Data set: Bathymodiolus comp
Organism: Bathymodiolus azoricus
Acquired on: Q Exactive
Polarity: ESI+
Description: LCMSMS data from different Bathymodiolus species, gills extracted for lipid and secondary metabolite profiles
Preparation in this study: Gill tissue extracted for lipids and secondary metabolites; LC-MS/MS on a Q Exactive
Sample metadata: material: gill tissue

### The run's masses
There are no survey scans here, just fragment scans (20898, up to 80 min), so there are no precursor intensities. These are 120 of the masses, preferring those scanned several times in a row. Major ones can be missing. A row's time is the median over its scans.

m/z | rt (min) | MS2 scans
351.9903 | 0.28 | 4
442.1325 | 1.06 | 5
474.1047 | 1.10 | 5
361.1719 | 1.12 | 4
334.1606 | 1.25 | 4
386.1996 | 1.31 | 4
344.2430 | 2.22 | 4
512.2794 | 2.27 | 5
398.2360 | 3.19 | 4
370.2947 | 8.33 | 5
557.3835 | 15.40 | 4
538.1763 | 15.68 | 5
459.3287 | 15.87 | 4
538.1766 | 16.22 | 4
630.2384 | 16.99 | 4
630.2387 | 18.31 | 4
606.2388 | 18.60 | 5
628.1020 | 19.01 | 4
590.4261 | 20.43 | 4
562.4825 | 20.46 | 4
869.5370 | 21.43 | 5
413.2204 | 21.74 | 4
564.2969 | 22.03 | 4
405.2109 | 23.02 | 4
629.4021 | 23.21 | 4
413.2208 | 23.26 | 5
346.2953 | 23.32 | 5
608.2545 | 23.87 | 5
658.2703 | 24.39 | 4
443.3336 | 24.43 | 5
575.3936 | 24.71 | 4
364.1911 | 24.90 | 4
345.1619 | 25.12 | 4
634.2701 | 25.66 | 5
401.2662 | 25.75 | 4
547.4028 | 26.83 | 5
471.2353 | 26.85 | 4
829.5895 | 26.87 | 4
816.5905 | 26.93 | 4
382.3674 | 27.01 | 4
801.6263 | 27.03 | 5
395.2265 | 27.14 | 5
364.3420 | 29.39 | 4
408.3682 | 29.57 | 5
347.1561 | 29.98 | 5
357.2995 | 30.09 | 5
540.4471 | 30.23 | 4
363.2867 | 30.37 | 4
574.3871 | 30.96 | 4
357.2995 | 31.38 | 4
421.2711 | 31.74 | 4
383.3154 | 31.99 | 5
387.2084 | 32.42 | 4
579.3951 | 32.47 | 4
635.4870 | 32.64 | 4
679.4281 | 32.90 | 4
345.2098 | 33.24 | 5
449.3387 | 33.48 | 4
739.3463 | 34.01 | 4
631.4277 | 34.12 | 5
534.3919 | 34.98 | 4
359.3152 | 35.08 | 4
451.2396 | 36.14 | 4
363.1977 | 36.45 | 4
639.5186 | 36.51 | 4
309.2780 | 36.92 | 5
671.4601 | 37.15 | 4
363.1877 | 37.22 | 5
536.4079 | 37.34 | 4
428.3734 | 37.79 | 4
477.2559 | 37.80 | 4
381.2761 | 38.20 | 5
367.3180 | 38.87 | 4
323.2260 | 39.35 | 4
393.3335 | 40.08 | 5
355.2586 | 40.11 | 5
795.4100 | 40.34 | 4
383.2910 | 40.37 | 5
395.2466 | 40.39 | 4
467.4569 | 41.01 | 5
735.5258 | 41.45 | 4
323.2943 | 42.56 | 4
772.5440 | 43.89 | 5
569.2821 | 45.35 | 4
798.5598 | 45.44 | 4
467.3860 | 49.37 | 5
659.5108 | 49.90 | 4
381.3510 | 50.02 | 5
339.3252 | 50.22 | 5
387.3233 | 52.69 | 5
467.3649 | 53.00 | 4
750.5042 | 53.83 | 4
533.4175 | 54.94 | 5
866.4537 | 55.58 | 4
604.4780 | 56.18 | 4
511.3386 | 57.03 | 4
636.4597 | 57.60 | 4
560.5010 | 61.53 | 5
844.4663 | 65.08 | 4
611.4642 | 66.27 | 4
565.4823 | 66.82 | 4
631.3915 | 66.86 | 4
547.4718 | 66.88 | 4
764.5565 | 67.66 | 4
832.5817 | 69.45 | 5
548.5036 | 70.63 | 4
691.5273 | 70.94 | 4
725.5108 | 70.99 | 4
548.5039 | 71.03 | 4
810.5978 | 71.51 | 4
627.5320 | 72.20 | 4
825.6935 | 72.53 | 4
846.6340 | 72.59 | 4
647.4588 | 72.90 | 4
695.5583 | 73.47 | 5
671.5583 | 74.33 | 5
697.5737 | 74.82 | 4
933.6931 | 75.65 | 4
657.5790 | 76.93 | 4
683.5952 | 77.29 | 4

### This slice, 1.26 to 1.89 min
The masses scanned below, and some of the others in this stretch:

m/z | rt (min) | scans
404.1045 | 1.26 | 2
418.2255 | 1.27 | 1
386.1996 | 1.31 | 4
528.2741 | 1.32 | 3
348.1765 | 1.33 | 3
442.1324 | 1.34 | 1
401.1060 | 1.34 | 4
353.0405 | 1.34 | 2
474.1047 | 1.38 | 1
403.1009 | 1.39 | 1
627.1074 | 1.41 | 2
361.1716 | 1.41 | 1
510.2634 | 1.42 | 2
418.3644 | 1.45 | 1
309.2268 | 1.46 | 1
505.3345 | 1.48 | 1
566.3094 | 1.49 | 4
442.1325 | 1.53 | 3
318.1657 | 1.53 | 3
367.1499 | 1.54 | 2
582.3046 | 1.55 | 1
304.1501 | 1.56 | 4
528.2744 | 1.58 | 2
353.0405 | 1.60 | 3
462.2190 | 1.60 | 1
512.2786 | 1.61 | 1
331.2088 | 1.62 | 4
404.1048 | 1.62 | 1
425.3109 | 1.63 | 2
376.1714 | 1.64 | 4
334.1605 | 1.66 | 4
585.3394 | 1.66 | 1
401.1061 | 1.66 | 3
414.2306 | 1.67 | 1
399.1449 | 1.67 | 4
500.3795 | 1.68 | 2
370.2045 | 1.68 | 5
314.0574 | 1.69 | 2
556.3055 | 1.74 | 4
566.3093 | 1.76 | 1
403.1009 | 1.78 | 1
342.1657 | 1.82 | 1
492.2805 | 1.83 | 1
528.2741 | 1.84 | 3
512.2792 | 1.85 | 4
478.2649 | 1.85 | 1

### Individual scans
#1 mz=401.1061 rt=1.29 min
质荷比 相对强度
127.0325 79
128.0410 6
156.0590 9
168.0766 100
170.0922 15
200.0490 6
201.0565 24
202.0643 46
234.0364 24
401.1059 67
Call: Likely formula C14H20N6O4S2 ([M+H]+, ion C14H21N6O4S2+).
Peak formulas, by exact mass:
- 401.1059 C14H21N6O4S2+ (precursor)
- 234.0364 C7H12N3O2S2+ loss of C7H9N3O2
- 202.0643 C7H12N3O2S+ loss of C7H9N3O2S
- 200.0490 C7H10N3O2S+
- 170.0922 C7H12N3O2+
- 168.0766 C7H10N3O2+
- 156.0590 C6H10N3S+
- 127.0325 C5H7N2S+
Structure candidates for C14H20N6O4S2 [M+H]+, most likely first:
- 0.44 ovothiol A disulfide, Cn1cnc(SSc2ncn(C)c2CC(N)C(=O)O)c1CC(N)C(=O)O
- 0.14 Cn1cnc(CC(N)C(=O)O)c1SSc1c(CC(N)C(=O)O)ncn1C
- 0.42 none of these

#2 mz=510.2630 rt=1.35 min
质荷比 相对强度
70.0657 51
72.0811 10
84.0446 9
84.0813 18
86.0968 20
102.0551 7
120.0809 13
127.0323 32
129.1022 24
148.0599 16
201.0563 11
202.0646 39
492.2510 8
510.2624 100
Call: Fragments with one fitting formula: 120.0809 C8H10N+, 102.0551 C4H8NO2+, 86.0968 C5H12N+, 84.0813 C5H10N+, 84.0446 C4H6NO+, 72.0811 C4H10N+, 70.0657 C4H8N+. Tentative formulas, best first: C25H40N3O6S+ 0.38.

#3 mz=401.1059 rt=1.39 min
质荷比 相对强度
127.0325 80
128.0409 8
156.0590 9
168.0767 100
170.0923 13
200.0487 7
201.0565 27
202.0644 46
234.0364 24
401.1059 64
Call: Likely formula C14H20N6O4S2 ([M+H]+, ion C14H21N6O4S2+).
Peak formulas, by exact mass:
- 401.1059 C14H21N6O4S2+ (precursor)
- 234.0364 C7H12N3O2S2+ loss of C7H9N3O2
- 202.0644 C7H12N3O2S+ loss of C7H9N3O2S
- 200.0487 C7H10N3O2S+
- 170.0923 C7H12N3O2+
- 168.0767 C7H10N3O2+
- 156.0590 C6H10N3S+
- 127.0325 C5H7N2S+
Structure candidates for C14H20N6O4S2 [M+H]+, most likely first:
- 0.44 ovothiol A disulfide, Cn1cnc(SSc2ncn(C)c2CC(N)C(=O)O)c1CC(N)C(=O)O
- 0.14 Cn1cnc(CC(N)C(=O)O)c1SSc1c(CC(N)C(=O)O)ncn1C
- 0.42 none of these

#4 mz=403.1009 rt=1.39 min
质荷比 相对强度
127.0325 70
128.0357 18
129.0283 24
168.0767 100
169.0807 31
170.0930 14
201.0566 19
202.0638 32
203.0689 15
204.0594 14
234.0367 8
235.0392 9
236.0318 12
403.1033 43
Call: Tentative composition C14H21N6O4S2+. What was isolated is the M+2 isotope of that ion.

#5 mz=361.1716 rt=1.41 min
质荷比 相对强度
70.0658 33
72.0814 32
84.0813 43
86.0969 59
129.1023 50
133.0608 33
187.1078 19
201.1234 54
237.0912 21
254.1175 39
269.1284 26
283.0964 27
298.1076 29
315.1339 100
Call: Likely formula C14H24N4O7 ([M+H]+, ion C14H25N4O7+).
Peak formulas, by exact mass:
- 201.1234 C9H17N2O3+ loss of C5H8N2O4
- 187.1078 C8H15N2O3+ loss of C6H10N2O4
- 133.0608 C4H9N2O3+
- 129.1023 C6H13N2O+
- 86.0969 C5H12N+
- 84.0813 C5H10N+
- 72.0814 C4H10N+
- 70.0658 C4H8N+

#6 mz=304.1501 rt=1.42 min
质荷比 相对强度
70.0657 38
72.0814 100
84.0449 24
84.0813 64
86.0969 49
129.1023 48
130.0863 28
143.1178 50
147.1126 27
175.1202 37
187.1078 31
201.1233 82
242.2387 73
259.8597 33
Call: Likely formula C12H21N3O6 ([M+H]+, ion C12H22N3O6+).
Peak formulas, by exact mass:
- 201.1233 C9H17N2O3+ loss of C3H5NO3
- 187.1078 C8H15N2O3+ loss of C4H7NO3
- 147.1126 C6H15N2O2+ loss of C6H7NO4
- 143.1178 C7H15N2O+ loss of C5H7NO5
- 130.0863 C6H12NO2+ loss of C6H10N2O4
- 129.1023 C6H13N2O+ loss of C6H9NO5
- 86.0969 C5H12N+
- 84.0813 C5H10N+
- 84.0449 C4H6NO+
- 72.0814 C4H10N+
- 70.0657 C4H8N+

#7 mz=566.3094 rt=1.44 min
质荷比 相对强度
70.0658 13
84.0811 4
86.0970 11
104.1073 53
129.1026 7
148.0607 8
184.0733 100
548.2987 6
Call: Tentative composition C26H49NO10P+.
Peak formulas, by exact mass:
- 548.2987 C26H47NO9P+ loss of H2O
- 184.0733 C5H15NO4P+
- 148.0607 C5H10NO4+
- 104.1073 C5H14NO+
- 86.0970 C5H12N+
- 84.0811 C5H10N+
- 70.0658 C4H8N+

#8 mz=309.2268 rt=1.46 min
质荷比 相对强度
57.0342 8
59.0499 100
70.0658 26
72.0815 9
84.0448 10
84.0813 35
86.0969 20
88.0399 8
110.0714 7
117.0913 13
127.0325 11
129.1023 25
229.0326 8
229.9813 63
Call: Fragments with one fitting formula: 129.1023 C6H13N2O+, 117.0913 C6H13O2+, 110.0714 C5H8N3+, 88.0399 C3H6NO2+, 86.0969 C5H12N+, 84.0813 C5H10N+, 84.0448 C4H6NO+, 72.0815 C4H10N+, 70.0658 C4H8N+, 59.0499 C3H7O+, 57.0342 C3H5O+.

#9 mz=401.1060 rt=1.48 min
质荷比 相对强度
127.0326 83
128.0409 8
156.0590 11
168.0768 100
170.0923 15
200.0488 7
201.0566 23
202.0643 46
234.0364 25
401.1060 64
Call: Likely formula C14H20N6O4S2 ([M+H]+, ion C14H21N6O4S2+).
Peak formulas, by exact mass:
- 401.1060 C14H21N6O4S2+ (precursor)
- 234.0364 C7H12N3O2S2+ loss of C7H9N3O2
- 202.0643 C7H12N3O2S+ loss of C7H9N3O2S
- 200.0488 C7H10N3O2S+
- 170.0923 C7H12N3O2+
- 168.0768 C7H10N3O2+
- 156.0590 C6H10N3S+
- 127.0326 C5H7N2S+
Structure candidates for C14H20N6O4S2 [M+H]+, most likely first:
- 0.44 ovothiol A disulfide, Cn1cnc(SSc2ncn(C)c2CC(N)C(=O)O)c1CC(N)C(=O)O
- 0.14 Cn1cnc(CC(N)C(=O)O)c1SSc1c(CC(N)C(=O)O)ncn1C
- 0.42 none of these

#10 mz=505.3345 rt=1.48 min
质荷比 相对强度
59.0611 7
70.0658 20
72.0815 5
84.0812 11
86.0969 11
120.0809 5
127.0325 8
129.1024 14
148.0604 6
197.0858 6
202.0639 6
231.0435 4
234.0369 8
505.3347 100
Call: Fragments with one fitting formula: 129.1024 C6H13N2O+, 120.0809 C8H10N+, 86.0969 C5H12N+, 84.0812 C5H10N+, 72.0815 C4H10N+, 70.0658 C4H8N+, 59.0611 C2H7N2+.

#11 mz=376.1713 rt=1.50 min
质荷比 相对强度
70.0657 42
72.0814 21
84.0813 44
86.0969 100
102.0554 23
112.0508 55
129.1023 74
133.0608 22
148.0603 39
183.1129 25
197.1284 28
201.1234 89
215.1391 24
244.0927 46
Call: Likely formula C15H25N3O8 ([M+H]+, ion C15H26N3O8+).
Peak formulas, by exact mass:
- 244.0927 C9H14N3O5+ loss of C6H12O3
- 215.1391 C10H19N2O3+ loss of C5H7NO5
- 201.1234 C9H17N2O3+ loss of C6H9NO5
- 197.1284 C10H17N2O2+ loss of C5H9NO6
- 183.1129 C9H15N2O2+ loss of C6H11NO6
- 148.0603 C5H10NO4+
- 133.0608 C4H9N2O3+
- 129.1023 C6H13N2O+
- 112.0508 C4H6N3O+
- 102.0554 C4H8NO2+
- 86.0969 C5H12N+
- 84.0813 C5H10N+
- 72.0814 C4H10N+
- 70.0657 C4H8N+

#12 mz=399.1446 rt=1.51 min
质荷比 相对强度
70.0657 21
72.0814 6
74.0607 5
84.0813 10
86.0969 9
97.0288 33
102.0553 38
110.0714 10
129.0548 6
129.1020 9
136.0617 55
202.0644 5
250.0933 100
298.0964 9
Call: Level 3: C15H22N6O5S | [M+H]+ | S-adenosyl-L-methionine or isomer | C[S+](CCC(N)C(=O)[O-])CC1OC(n2cnc3c(N)ncnc32)C(O)C1O.
Peak formulas, by exact mass:
- 298.0964 C11H16N5O3S+ loss of C4H7NO2
- 250.0933 C10H12N5O3+ loss of C5H11NO2S
- 102.0553 C4H8NO2+
- 97.0288 C5H5O2+
- 74.0607 C3H8NO+

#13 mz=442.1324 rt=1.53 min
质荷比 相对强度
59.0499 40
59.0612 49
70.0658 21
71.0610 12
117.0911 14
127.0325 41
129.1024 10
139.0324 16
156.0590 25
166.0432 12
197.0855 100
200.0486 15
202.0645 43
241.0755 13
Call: Tentative composition C16H24N7O4S2+. Another ion of the same compound would help confirm this.
Peak formulas, by exact mass:
- 241.0755 C9H13N4O2S+
- 202.0645 C7H12N3O2S+
- 200.0486 C7H10N3O2S+
- 166.0432 C7H8N3S+
- 156.0590 C6H10N3S+
- 139.0324 C6H7N2S+
- 129.1024 C6H13N2O+
- 127.0325 C5H7N2S+
- 117.0911 C6H13O2+
- 71.0610 C3H7N2+
- 70.0658 C4H8N+
- 59.0612 C2H7N2+
- 59.0499 C3H7O+

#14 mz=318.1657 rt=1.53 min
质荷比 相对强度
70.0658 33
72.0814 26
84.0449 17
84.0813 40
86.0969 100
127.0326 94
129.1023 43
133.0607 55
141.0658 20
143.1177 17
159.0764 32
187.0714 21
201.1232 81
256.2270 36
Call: Likely formula C13H23N3O6 ([M+H]+, ion C13H24N3O6+).
Peak formulas, by exact mass:
- 201.1232 C9H17N2O3+ loss of C4H7NO3
- 187.0714 C7H11N2O4+ loss of C6H13NO2
- 159.0764 C6H11N2O3+ loss of C7H13NO3
- 143.1177 C7H15N2O+ loss of C6H9NO5
- 141.0658 C6H9N2O2+ loss of C7H15NO4
- 133.0607 C4H9N2O3+ loss of C9H15NO3
- 129.1023 C6H13N2O+ loss of C7H11NO5
- 86.0969 C5H12N+
- 84.0813 C5H10N+
- 84.0449 C4H6NO+
- 72.0814 C4H10N+
- 70.0658 C4H8N+

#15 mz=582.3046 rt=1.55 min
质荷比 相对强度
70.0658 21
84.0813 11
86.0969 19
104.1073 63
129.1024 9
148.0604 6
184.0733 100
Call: Fragments with one fitting formula: 129.1024 C6H13N2O+, 104.1073 C5H14NO+, 86.0969 C5H12N+, 84.0813 C5H10N+, 70.0658 C4H8N+.

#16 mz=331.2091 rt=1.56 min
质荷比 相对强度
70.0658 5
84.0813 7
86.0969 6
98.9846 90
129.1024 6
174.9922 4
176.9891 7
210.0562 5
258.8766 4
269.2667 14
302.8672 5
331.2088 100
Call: Likely formula C15H32O6 ([M+Na]+, ion C15H32NaO6+). Likely class: Organooxygen compounds. Another ion of the same compound would help confirm this.

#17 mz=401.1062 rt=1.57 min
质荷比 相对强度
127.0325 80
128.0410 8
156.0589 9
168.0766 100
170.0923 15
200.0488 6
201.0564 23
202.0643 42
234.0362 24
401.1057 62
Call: Likely formula C14H20N6O4S2 ([M+H]+, ion C14H21N6O4S2+). Likely class: Carboxylic acids and derivatives.
Peak formulas, by exact mass:
- 401.1057 C14H21N6O4S2+ (precursor)
- 202.0643 C7H12N3O2S+ loss of C7H9N3O2S
- 200.0488 C7H10N3O2S+
- 170.0923 C7H12N3O2+
- 168.0766 C7H10N3O2+
- 156.0589 C6H10N3S+
- 127.0325 C5H7N2S+
Structure candidates for C14H20N6O4S2 [M+H]+, most likely first:
- 0.44 ovothiol A disulfide, Cn1cnc(SSc2ncn(C)c2CC(N)C(=O)O)c1CC(N)C(=O)O
- 0.14 Cn1cnc(CC(N)C(=O)O)c1SSc1c(CC(N)C(=O)O)ncn1C
- 0.42 none of these

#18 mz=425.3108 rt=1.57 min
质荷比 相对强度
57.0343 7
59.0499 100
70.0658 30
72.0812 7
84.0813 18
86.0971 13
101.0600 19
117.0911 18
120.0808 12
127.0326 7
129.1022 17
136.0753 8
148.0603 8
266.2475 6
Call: Fragments with one fitting formula: 120.0808 C8H10N+, 117.0911 C6H13O2+, 101.0600 C5H9O2+, 86.0971 C5H12N+, 84.0813 C5H10N+, 72.0812 C4H10N+, 70.0658 C4H8N+, 59.0499 C3H7O+, 57.0343 C3H5O+.

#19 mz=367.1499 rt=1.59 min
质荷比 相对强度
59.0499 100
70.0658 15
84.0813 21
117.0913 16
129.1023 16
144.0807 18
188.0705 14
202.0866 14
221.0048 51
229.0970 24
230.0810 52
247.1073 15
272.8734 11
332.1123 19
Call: Likely formula C17H22N2O7 ([M+H]+, ion C17H23N2O7+).
Peak formulas, by exact mass:
- 332.1123 C17H18NO6+ loss of H2O + NH3
- 247.1073 C13H15N2O3+ loss of C4H8O4
- 230.0810 C13H12NO3+ loss of C4H11NO4
- 229.0970 C13H13N2O2+ loss of C4H10O5
- 202.0866 C12H12NO2+ loss of C5H11NO5
- 188.0705 C11H10NO2+ loss of C6H13NO5
- 144.0807 C10H10N+
- 129.1023 C6H13N2O+
- 117.0913 C6H13O2+
- 84.0813 C5H10N+
- 70.0658 C4H8N+
- 59.0499 C3H7O+
Structure candidates for C17H22N2O7 [M+H]+, most likely first:
- 0.16 Tryptophan 2-C-mannoside, NC(Cc1c(C2OC(CO)C(O)C(O)C2O)[nH]c2ccccc12)C(=O)O
- 0.08 1-beta-D-Glucopyranosyl-L-tryptophan, NC(Cc1cn(C2OC(CO)C(O)C(O)C2O)c2ccccc12)C(=O)O
- 0.76 none of these

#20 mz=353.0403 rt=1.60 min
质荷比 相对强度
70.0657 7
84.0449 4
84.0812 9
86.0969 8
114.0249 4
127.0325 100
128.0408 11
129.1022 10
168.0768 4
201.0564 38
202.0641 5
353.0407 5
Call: Fragments with one fitting formula: 86.0969 C5H12N+, 84.0812 C5H10N+, 70.0657 C4H8N+.

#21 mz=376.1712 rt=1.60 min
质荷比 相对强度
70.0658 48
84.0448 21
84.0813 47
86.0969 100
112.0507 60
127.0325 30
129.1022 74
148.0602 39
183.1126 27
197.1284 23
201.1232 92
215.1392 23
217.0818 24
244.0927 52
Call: Likely formula C15H25N3O8 ([M+H]+, ion C15H26N3O8+).
Peak formulas, by exact mass:
- 244.0927 C9H14N3O5+ loss of C6H12O3
- 217.0818 C8H13N2O5+ loss of C7H13NO3
- 215.1392 C10H19N2O3+ loss of C5H7NO5
- 201.1232 C9H17N2O3+ loss of C6H9NO5
- 197.1284 C10H17N2O2+ loss of C5H9NO6
- 183.1126 C9H15N2O2+ loss of C6H11NO6
- 148.0602 C5H10NO4+
- 129.1022 C6H13N2O+
- 112.0507 C4H6N3O+
- 86.0969 C5H12N+
- 84.0813 C5H10N+
- 84.0448 C4H6NO+
- 70.0658 C4H8N+

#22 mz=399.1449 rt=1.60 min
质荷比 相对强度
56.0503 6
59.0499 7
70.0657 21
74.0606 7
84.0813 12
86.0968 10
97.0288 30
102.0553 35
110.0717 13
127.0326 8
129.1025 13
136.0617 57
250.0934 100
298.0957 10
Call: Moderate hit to S-adenosyl-L-methionine, c1nc2c(N)ncnc2n1C1OC(C[S+](C)CCC(N)C(=O)[O-])C(O)C1O; C15H22N6O5S as [M+H]+. The formula is firmer than the structure.
Peak formulas, by exact mass:
- 250.0934 C10H12N5O3+ loss of C5H11NO2S
- 102.0553 C4H8NO2+
- 97.0288 C5H5O2+
- 74.0606 C3H8NO+
- 56.0503 C3H6N+

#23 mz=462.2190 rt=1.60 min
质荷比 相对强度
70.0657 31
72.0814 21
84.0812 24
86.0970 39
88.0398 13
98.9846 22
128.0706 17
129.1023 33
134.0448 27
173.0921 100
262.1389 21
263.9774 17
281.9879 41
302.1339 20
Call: Likely formula C18H31N5O9 ([M+H]+, ion C18H32N5O9+).
Peak formulas, by exact mass:
- 173.0921 C7H13N2O3+
- 134.0448 C4H8NO4+
- 129.1023 C6H13N2O+
- 128.0706 C6H10NO2+
- 88.0398 C3H6NO2+
- 86.0970 C5H12N+
- 84.0812 C5H10N+
- 72.0814 C4H10N+
- 70.0657 C4H8N+
Structure candidates for C18H31N5O9 [M+H]+, most likely first:
- 0.49 Ala-gamma-Glu-meso-Dap-Ala, CC(N)C(=O)NC(CCC(=O)NC(CCCC(N)C(=O)O)C(=O)NC(C)C(=O)O)C(=O)O
- 0.51 none of these

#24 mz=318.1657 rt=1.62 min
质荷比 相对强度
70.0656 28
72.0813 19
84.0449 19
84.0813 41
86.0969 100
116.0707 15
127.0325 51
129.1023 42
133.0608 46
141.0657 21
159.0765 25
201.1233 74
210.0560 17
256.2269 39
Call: Likely formula C13H23N3O6 ([M+H]+, ion C13H24N3O6+).
Peak formulas, by exact mass:
- 201.1233 C9H17N2O3+ loss of C4H7NO3
- 159.0765 C6H11N2O3+ loss of C7H13NO3
- 141.0657 C6H9N2O2+ loss of C7H15NO4
- 133.0608 C4H9N2O3+ loss of C9H15NO3
- 129.1023 C6H13N2O+ loss of C7H11NO5
- 116.0707 C5H10NO2+
- 86.0969 C5H12N+
- 84.0813 C5H10N+
- 84.0449 C4H6NO+
- 72.0813 C4H10N+
- 70.0656 C4H8N+

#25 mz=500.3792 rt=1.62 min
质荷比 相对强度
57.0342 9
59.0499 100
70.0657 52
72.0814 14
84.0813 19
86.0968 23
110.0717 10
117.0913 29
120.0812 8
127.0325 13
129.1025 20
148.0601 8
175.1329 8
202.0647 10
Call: Ion formula C24H54NO9+; adduct and structure open.
Peak formulas, by exact mass:
- 175.1329 C9H19O3+
- 117.0913 C6H13O2+
- 59.0499 C3H7O+
- 57.0342 C3H5O+

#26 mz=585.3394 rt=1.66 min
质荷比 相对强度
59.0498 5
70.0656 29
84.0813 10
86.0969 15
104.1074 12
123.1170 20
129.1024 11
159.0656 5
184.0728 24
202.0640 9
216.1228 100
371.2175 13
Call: Fragments with one fitting formula: 129.1024 C6H13N2O+, 123.1170 C9H15+, 104.1074 C5H14NO+, 86.0969 C5H12N+, 84.0813 C5H10N+, 70.0656 C4H8N+.

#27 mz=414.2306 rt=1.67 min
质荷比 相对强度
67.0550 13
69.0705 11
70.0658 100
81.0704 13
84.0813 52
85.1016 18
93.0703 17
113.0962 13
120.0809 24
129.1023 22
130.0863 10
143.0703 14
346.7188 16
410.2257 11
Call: Tentative formulas, best first: C21H36NO5S+ 0.64. Top candidate: [M+H]+ of C21H35NO5S. Under C21H36NO5S+: assigned ions: 143.0703 C7H11O3+, 130.0863 C6H12NO2+, 120.0809 C8H10N+, 113.0962 C7H13O+, 93.0703 C7H9+, 85.1016 C6H13+, 84.0813 C5H10N+, 81.0704 C6H9+, 70.0658 C4H8N+, 69.0705 C5H9+, 67.0550 C5H7+.

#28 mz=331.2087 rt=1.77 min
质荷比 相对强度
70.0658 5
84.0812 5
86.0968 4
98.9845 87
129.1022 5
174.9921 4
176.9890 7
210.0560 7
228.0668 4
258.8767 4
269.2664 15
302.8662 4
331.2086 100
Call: Likely formula C15H32O6 ([M+Na]+, ion C15H32NaO6+). Likely class: Organooxygen compounds. Another ion of the same compound would help confirm this.

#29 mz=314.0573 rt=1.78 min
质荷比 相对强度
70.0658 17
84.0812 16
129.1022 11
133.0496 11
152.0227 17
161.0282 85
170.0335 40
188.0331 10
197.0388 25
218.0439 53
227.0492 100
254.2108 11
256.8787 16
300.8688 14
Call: Fragments with one fitting formula: 84.0812 C5H10N+, 70.0658 C4H8N+.

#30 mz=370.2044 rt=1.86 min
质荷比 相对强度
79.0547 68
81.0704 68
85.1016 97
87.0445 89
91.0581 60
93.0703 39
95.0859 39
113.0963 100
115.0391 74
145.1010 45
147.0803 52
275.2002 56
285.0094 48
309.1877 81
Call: Tentative formulas, best first: C19H32NO4S+ 0.86. Top candidate: [M+H]+ of C19H31NO4S. Under C19H32NO4S+: peaks explained: 275.2002 C18H27O2+, 147.0803 C10H11O+, 145.1010 C11H13+, 115.0391 C5H7O3+, 113.0963 C7H13O+, 95.0859 C7H11+, 93.0703 C7H9+, 91.0581 C4H11S+, 87.0445 C4H7O2+, 85.1016 C6H13+, 81.0704 C6H9+, 79.0547 C6H7+.

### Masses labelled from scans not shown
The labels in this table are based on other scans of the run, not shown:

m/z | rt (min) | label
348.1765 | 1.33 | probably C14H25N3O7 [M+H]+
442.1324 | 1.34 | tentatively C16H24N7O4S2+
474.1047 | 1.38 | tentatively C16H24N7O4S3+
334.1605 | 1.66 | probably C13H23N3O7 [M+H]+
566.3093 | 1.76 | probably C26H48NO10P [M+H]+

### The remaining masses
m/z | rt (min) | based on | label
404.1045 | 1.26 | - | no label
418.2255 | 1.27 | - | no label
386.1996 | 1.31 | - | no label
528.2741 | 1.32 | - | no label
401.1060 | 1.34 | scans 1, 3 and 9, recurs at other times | probably C14H20N6O4S2 [M+H]+ (perhaps background, or a peak's tail)
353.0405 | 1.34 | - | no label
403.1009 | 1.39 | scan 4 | perhaps an isotope peak of C14H21N6O4S2+
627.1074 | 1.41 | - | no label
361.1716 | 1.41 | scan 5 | probably C14H24N4O7 [M+H]+
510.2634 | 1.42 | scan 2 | no label
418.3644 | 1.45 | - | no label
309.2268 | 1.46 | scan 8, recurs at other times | no label (perhaps background, or a peak's tail)
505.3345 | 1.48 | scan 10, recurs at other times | no label (perhaps background, or a peak's tail)
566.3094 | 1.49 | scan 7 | tentatively C26H49NO10P+
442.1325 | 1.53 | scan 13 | tentatively C16H24N7O4S2+
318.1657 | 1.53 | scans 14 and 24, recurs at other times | probably C13H23N3O6 [M+H]+ (perhaps background, or a peak's tail)
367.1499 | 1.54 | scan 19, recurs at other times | probably C17H22N2O7 [M+H]+ (perhaps background, or a peak's tail)
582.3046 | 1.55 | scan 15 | no label
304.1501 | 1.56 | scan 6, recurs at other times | probably C12H21N3O6 [M+H]+ (perhaps background, or a peak's tail)
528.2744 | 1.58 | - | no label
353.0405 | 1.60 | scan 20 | no label
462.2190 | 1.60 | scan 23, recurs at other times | probably C18H31N5O9 [M+H]+ (perhaps background, or a peak's tail)
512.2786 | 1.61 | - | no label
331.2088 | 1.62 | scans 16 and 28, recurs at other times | probably C15H32O6 [M+Na]+ (perhaps background, or a peak's tail)
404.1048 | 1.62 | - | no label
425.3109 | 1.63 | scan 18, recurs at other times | no label (perhaps background, or a peak's tail)
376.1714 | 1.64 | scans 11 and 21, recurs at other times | probably C15H25N3O8 [M+H]+ (perhaps background, or a peak's tail)
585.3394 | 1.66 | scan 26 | no label
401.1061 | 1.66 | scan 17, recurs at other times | probably C14H20N6O4S2 [M+H]+ (perhaps background, or a peak's tail)
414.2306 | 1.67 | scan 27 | no label
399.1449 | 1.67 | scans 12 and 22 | tentatively S-adenosyl-L-methionine or an isomer, C15H22N6O5S [M+H]+
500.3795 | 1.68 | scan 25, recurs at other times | C24H54NO9+ (perhaps background, or a peak's tail)
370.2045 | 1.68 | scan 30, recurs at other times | no label (perhaps background, or a peak's tail)
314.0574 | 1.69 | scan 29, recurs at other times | no label (perhaps background, or a peak's tail)
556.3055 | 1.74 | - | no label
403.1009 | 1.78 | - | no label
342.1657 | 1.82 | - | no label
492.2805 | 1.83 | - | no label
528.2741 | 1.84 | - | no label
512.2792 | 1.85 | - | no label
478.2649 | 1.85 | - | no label